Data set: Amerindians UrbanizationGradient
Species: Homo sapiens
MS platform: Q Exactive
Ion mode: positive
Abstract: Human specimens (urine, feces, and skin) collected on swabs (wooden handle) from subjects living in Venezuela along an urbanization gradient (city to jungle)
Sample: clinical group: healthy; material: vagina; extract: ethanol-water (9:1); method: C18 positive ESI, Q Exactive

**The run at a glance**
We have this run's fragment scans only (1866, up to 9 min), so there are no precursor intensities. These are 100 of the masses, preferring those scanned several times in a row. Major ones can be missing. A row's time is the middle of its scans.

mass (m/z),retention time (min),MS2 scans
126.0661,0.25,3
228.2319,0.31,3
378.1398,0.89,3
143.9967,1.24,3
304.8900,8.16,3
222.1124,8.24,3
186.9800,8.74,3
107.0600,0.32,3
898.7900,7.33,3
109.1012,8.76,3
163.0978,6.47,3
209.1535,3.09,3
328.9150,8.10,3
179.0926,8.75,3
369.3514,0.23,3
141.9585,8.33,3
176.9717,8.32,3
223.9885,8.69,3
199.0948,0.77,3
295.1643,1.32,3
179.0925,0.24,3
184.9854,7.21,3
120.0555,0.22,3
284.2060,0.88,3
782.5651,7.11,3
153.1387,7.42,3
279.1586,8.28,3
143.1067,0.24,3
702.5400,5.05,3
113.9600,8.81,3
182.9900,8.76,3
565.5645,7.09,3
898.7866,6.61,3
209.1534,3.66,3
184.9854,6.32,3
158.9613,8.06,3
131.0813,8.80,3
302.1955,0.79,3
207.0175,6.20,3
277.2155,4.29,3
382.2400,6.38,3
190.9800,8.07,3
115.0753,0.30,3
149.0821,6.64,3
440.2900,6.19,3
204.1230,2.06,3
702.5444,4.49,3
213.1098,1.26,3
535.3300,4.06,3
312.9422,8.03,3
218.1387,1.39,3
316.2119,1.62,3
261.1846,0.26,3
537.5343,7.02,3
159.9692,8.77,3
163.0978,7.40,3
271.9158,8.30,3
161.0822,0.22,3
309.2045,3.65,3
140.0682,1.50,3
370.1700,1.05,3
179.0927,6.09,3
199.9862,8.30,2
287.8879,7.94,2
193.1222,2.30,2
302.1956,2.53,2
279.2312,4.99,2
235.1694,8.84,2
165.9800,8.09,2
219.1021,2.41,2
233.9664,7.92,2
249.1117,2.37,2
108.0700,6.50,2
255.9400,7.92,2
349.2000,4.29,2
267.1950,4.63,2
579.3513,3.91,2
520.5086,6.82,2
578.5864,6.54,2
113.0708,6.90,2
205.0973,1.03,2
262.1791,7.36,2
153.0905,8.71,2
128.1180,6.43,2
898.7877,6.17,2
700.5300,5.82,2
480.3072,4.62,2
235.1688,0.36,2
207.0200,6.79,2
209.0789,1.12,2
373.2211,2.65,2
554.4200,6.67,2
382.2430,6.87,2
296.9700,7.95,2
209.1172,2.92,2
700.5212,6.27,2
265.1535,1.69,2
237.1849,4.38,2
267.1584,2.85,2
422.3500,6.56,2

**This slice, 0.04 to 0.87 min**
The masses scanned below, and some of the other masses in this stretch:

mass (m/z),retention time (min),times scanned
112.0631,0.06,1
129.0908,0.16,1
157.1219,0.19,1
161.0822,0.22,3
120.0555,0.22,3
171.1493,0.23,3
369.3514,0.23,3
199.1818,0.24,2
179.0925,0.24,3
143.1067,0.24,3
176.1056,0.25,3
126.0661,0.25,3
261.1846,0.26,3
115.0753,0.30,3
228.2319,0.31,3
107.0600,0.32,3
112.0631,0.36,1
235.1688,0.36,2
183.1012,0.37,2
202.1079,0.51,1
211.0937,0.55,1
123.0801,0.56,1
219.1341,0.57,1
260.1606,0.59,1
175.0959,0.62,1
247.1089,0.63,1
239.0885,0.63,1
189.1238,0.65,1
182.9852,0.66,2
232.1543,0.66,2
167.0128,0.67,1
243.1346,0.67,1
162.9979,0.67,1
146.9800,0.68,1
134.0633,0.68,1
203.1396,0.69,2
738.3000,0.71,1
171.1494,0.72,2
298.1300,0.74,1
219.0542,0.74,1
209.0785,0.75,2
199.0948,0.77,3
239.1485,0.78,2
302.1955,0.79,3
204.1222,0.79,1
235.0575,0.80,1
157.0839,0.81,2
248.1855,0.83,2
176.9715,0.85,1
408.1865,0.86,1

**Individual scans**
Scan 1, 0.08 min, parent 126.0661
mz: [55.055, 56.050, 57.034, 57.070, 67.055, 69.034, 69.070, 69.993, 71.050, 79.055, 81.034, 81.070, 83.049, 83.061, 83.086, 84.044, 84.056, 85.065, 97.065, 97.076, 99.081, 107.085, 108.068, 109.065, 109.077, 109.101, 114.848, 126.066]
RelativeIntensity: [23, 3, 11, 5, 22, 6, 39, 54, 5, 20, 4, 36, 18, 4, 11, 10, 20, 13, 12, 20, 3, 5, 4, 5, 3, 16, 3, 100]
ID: Composition C5H8N3O+; not identified further. A better scan would help confirm this.

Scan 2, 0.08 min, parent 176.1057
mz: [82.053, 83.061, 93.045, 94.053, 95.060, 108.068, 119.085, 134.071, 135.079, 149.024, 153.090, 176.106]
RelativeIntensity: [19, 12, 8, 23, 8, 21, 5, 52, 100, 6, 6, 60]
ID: Ion formula probably C9H15NNaO+. Another ion of the same compound would help confirm this.

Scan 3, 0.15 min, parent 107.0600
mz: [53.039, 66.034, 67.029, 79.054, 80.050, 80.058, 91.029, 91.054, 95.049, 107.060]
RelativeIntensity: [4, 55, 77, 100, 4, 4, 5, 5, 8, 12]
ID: Composition C6H7N2+; not identified further. Estimated probability 1.00.
Peak formulas, by exact mass: 53.039: C4H5+ | 66.034: C4H4N+ | 67.029: C3H3N2+ | 91.029: C5H3N2+ | 107.060: precursor

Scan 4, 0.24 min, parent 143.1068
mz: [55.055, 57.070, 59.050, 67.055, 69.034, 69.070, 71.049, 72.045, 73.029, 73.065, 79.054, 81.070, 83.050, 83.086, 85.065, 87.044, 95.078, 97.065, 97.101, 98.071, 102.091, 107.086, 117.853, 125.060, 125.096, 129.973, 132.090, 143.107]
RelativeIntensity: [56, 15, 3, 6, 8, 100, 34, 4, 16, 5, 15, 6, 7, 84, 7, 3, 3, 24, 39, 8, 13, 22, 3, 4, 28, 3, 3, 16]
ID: Ion C8H15O2+, likely [M+H]+ of C8H14O2; structure open. Estimated probability 0.81.
Candidates for C8H14O2 [M+H]+, with the chance of each: CCCC1CCCC(=O)O1, p=10% | not listed, p=90%
Peak formulas, by exact mass: 55.055: C4H7+ | 57.070: C4H9+ | 67.055: C5H7+ | 69.034: C4H5O+ | 69.070: C5H9+ | 71.049: C4H7O+ | 73.029: C3H5O2+ | 73.065: C4H9O+ | 79.054: C6H7+ | 81.070: C6H9+ | 83.050: C5H7O+ | 83.086: C6H11+ | 85.065: C5H9O+ | 97.065: C6H9O+ | 97.101: C7H13+ | 107.086: C8H11+ | 125.096: C8H13O+ | 143.107: precursor

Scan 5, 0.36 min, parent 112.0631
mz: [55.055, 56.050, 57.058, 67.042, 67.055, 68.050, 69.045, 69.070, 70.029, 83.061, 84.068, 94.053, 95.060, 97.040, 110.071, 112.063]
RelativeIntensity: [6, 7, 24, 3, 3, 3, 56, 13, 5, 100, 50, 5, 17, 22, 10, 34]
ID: Precursor loses CO to 84.068. Small ions: 97.040 C4H5N2O+, 95.060 C5H7N2+, 83.061 C4H7N2+, 70.029 C3H4NO+, 69.045 C3H5N2+, 56.050 C3H6N+, 55.055 C4H7+.

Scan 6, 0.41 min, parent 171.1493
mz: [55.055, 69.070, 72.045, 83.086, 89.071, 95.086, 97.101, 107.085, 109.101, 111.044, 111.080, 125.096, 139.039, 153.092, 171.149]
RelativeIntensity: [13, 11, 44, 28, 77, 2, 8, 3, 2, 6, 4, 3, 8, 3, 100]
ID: Ion C9H19N2O+, likely [M+H]+ of C9H18N2O; structure open. Estimated probability 0.90.
Candidates for C9H18N2O [M+H]+, with the chance of each: 3-Cyclohexyl-1,1-dimethylurea, CN(C)C(=O)NC1CCCCC1, p=32% | not listed, p=68%
Peak formulas, by exact mass: 55.055: C4H7+ | 69.070: C5H9+ | 72.045: C3H6NO+ | 83.086: C6H11+ | 89.071: C3H9N2O+ | 97.101: C7H13+ | 111.080: C7H11O+ | 171.149: precursor

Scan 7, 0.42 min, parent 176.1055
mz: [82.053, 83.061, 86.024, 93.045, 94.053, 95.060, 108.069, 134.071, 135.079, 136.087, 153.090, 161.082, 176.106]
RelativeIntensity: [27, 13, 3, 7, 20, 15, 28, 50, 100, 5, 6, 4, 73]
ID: Small ions: 136.087 C7H10N3+, 134.071 C7H8N3+.

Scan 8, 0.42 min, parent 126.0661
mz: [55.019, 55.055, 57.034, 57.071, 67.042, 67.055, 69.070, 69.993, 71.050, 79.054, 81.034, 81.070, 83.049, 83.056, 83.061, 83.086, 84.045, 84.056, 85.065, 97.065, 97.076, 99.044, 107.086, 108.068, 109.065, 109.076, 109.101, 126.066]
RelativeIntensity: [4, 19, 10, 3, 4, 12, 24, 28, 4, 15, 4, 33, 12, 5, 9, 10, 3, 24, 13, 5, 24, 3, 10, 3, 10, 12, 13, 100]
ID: Composition C5H8N3O+; not identified further. A better scan would help confirm this.

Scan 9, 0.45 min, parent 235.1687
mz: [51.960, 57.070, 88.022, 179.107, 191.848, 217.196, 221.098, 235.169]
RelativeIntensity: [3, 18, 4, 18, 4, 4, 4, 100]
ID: Tentatively 3,5-Ditert-butyl-4-hydroxybenzaldehyde, CC(C)(C)c1cc(C=O)cc(C(C)(C)C)c1O (C15H22O2, [M+H]+). Estimated probability 0.56.
Candidates for C15H22O2 [M+H]+, with the chance of each: 3,5-Ditert-butyl-4-hydroxybenzaldehyde, CC(C)(C)c1cc(C=O)cc(C(C)(C)C)c1O, p=56% | 3,5-Di-tert-butylsalicylaldehyde, CC(C)(C)c1cc(C=O)c(O)c(C(C)(C)C)c1, p=13% | not listed, p=31%
Peak formulas, by exact mass: 57.070: C4H9+ | 179.107: C11H15O2+ | 235.169: precursor

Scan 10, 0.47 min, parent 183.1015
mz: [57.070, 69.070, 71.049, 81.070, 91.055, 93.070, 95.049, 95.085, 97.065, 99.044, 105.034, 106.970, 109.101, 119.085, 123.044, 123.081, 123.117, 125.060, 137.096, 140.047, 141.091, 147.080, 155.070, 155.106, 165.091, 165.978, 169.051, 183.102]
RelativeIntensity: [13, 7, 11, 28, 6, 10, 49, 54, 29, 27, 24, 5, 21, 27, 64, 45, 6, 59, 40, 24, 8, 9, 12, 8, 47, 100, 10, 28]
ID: Ion C10H15O3+, likely [M+H]+ of C10H14O3; structure open. Estimated probability 0.87.
Peak formulas, by exact mass: 57.070: C4H9+ | 69.070: C5H9+ | 71.049: C4H7O+ | 81.070: C6H9+ | 91.055: C7H7+ | 93.070: C7H9+ | 95.049: C6H7O+ | 95.085: C7H11+ | 97.065: C6H9O+ | 99.044: C5H7O2+ | 105.034: C7H5O+ | 109.101: C8H13+ | 119.085: C9H11+ | 123.044: C7H7O2+ | 123.081: C8H11O+ | 125.060: C7H9O2+ | 137.096: C9H13O+ | 140.047: C7H8O3+• | 141.091: C8H13O2+ | 147.080: C10H11O+ | 155.070: C8H11O3+ | 155.106: C9H15O2+ | 165.091: C10H13O2+ | 183.102: precursor

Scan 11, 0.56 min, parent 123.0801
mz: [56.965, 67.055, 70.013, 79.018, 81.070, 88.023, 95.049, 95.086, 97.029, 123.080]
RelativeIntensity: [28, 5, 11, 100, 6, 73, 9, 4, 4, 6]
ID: Ion C8H11O+, likely [M+H]+ of C8H10O; structure open. Some main peaks are unassigned, so the spectrum may be mixed.

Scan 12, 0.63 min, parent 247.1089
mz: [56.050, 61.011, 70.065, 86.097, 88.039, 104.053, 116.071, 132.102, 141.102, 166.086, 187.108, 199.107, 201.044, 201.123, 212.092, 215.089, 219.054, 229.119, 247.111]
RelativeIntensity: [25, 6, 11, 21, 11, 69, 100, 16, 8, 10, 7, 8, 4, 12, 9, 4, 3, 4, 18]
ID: [M+H]+ of C10H18N2O3S; probably Methionylproline, CSCCC(N)C(=O)N1CCCC1C(=O)O or a near isomer. Estimated probability 0.74.
Peak formulas, by exact mass: 56.050: C3H6N+ | 61.011: C2H5S+ | 70.065: C4H8N+ | 86.097: C5H12N+ | 88.039: C3H6NO2+ | 104.053: C4H10NS+ | 116.071: C5H10NO2+ | 132.102: C6H14NO2+ | 141.102: C7H13N2O+ | 166.086: C9H12NO2+ | 187.108: C8H15N2O3+ | 199.107: C9H15N2O3+ | 201.123: C9H17N2O3+ | 247.111: precursor

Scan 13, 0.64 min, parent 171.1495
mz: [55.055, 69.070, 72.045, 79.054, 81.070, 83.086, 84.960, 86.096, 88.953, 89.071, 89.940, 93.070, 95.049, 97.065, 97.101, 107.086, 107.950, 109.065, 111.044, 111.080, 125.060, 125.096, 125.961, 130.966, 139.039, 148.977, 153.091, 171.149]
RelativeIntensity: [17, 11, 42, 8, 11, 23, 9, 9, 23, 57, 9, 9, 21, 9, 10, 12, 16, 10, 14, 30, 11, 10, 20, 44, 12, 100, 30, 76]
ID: Ion formula probably C9H19N2O+. Some main peaks are unassigned, so the spectrum may be mixed.

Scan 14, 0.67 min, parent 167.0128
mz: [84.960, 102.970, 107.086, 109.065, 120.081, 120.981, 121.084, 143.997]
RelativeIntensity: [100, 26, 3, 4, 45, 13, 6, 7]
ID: Likely calcium adduct ion: CaC5H7N2O2+. A better scan would help confirm this. Estimated probability 0.84.

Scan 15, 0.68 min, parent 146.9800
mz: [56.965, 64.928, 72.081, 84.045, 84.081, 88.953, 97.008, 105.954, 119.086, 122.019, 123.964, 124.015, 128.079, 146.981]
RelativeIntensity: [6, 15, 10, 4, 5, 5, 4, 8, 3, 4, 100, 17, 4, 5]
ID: Unknown.

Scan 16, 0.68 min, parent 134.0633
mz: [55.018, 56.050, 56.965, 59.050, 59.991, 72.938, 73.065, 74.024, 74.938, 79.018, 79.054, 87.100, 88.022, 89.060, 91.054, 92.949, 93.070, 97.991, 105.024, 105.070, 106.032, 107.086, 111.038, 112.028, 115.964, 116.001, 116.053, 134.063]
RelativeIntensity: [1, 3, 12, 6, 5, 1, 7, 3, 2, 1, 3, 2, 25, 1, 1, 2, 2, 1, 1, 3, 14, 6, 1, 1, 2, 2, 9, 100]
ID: Ion C5H12NOS+, likely [M+H]+ of C5H11NOS; structure open. Estimated probability 0.83.
Peak formulas, by exact mass: 55.018: C3H3O+ | 56.050: C3H6N+ | 59.050: C3H7O+ | 59.991: CH2NS+ | 73.065: C4H9O+ | 88.022: C3H6NS+ | 106.032: C3H8NOS+ | 116.053: C5H10NS+ | 134.063: precursor

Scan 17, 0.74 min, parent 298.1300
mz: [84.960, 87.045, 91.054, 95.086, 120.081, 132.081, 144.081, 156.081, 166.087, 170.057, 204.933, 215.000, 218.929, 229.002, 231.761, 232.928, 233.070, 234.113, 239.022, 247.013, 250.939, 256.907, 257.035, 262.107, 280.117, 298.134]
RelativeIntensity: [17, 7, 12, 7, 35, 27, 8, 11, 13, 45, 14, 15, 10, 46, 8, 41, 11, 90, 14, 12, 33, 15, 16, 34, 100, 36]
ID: Ion formula probably C14H20NO6+. A better scan would help confirm this. Estimated probability 0.69.
Candidates for C14H19NO6 [M+H]+, with the chance of each: O=C(O)C(Cc1ccccc1)NCC1(O)OCC(O)C1O, p=15% | O=C(O)C(Cc1ccccc1)NCC(=O)C(O)C(O)CO, p=12% | not listed, p=73%
Peak formulas, by exact mass: 87.045: C4H7O2+ | 91.054: C7H7+ | 95.086: C7H11+ | 120.081: C8H10N+ | 132.081: C9H10N+ | 144.081: C10H10N+ | 156.081: C11H10N+ | 166.087: C9H12NO2+ | 170.057: C8H10O4+• | 234.113: C13H16NO3+ | 262.107: C14H16NO4+ | 280.117: C14H18NO5+

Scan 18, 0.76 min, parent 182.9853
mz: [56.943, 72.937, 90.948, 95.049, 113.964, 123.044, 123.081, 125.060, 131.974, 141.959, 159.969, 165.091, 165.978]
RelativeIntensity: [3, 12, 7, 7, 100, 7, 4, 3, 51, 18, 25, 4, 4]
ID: Likely iron adduct ion: FeC5H7N2O2+. A better scan would help confirm this. Estimated probability 0.92.

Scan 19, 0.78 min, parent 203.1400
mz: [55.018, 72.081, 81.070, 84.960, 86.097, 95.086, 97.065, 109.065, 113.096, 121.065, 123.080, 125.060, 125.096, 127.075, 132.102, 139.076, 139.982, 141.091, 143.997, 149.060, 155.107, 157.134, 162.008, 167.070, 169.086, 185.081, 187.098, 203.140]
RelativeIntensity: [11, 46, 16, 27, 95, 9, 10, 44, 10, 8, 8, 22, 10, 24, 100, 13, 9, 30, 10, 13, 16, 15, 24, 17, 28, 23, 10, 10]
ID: Ion C9H19N2O3+, likely [M+H]+ of C9H18N2O3; structure open. Estimated probability 0.87.
Peak formulas, by exact mass: 55.018: C3H3O+ | 72.081: C4H10N+ | 81.070: C6H9+ | 86.097: C5H12N+ | 95.086: C7H11+ | 97.065: C6H9O+ | 109.065: C7H9O+ | 113.096: C7H13O+ | 121.065: C8H9O+ | 123.080: C8H11O+ | 125.060: C7H9O2+ | 125.096: C8H13O+ | 127.075: C7H11O2+ | 132.102: C6H14NO2+ | 139.076: C8H11O2+ | 141.091: C8H13O2+ | 157.134: C8H17N2O+ | 203.140: precursor

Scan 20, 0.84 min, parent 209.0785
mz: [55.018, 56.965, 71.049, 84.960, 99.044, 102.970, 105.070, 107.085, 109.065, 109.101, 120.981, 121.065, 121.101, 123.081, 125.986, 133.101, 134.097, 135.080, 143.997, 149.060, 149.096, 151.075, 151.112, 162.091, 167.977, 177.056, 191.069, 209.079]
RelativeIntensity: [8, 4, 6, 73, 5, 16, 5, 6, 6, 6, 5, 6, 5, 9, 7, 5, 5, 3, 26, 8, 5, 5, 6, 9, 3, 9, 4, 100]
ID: Composition C9H14NaO4+; not identified further. Another ion of the same compound would help confirm this. Some main peaks are unassigned, so the spectrum may be mixed.

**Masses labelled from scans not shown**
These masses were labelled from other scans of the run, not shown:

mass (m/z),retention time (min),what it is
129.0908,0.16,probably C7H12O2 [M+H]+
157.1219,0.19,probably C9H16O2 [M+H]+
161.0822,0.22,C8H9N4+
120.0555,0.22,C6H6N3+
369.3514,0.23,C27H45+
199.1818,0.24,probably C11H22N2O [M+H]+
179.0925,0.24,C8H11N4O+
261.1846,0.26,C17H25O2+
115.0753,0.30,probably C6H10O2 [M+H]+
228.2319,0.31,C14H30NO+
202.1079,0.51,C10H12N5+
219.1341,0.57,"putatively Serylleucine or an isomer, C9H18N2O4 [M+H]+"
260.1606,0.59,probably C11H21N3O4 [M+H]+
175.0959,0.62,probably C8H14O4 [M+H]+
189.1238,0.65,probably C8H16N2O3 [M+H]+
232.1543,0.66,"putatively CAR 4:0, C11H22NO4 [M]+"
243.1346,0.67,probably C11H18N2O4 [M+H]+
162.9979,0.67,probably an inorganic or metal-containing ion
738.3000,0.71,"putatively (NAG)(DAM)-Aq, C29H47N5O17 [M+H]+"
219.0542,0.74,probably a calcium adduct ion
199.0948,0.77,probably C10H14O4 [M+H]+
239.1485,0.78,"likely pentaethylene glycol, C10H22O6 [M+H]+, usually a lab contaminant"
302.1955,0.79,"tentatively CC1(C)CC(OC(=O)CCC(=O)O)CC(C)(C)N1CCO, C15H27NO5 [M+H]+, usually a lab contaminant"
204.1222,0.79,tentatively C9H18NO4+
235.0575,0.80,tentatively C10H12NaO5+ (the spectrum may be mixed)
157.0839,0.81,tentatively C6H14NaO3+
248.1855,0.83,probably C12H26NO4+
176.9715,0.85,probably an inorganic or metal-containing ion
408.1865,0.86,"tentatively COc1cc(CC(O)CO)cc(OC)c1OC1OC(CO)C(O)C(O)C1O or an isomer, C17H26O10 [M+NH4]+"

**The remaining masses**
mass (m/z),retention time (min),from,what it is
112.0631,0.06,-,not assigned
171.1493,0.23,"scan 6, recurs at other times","probably C9H18N2O [M+H]+ (perhaps background, or a peak's tail)"
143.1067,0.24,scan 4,probably C8H14O2 [M+H]+
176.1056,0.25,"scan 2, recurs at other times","tentatively C9H15NNaO+ (perhaps background, or a peak's tail)"
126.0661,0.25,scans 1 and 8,probably C5H8N3O+
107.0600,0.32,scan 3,C6H7N2+
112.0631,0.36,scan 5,not assigned
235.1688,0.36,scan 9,"tentatively 3,5-Ditert-butyl-4-hydroxybenzaldehyde, C15H22O2 [M+H]+, usually a lab contaminant"
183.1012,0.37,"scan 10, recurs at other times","probably C10H14O3 [M+H]+ (perhaps background, or a peak's tail)"
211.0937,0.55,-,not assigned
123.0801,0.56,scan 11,probably C8H10O [M+H]+ (the spectrum may be mixed)
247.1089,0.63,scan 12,"likely Methionylproline or an isomer, C10H18N2O3S [M+H]+"
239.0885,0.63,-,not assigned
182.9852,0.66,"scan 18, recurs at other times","probably an iron adduct ion (perhaps background, or a peak's tail)"
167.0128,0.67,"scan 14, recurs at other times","probably a calcium adduct ion (perhaps background, or a peak's tail)"
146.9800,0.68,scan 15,not assigned
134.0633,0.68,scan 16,probably C5H11NOS [M+H]+
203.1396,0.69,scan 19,probably C9H18N2O3 [M+H]+
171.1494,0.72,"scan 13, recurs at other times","tentatively C9H19N2O+ (the spectrum may be mixed) (perhaps background, or a peak's tail)"
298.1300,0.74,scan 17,tentatively C14H20NO6+
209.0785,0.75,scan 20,probably C9H14NaO4+ (the spectrum may be mixed)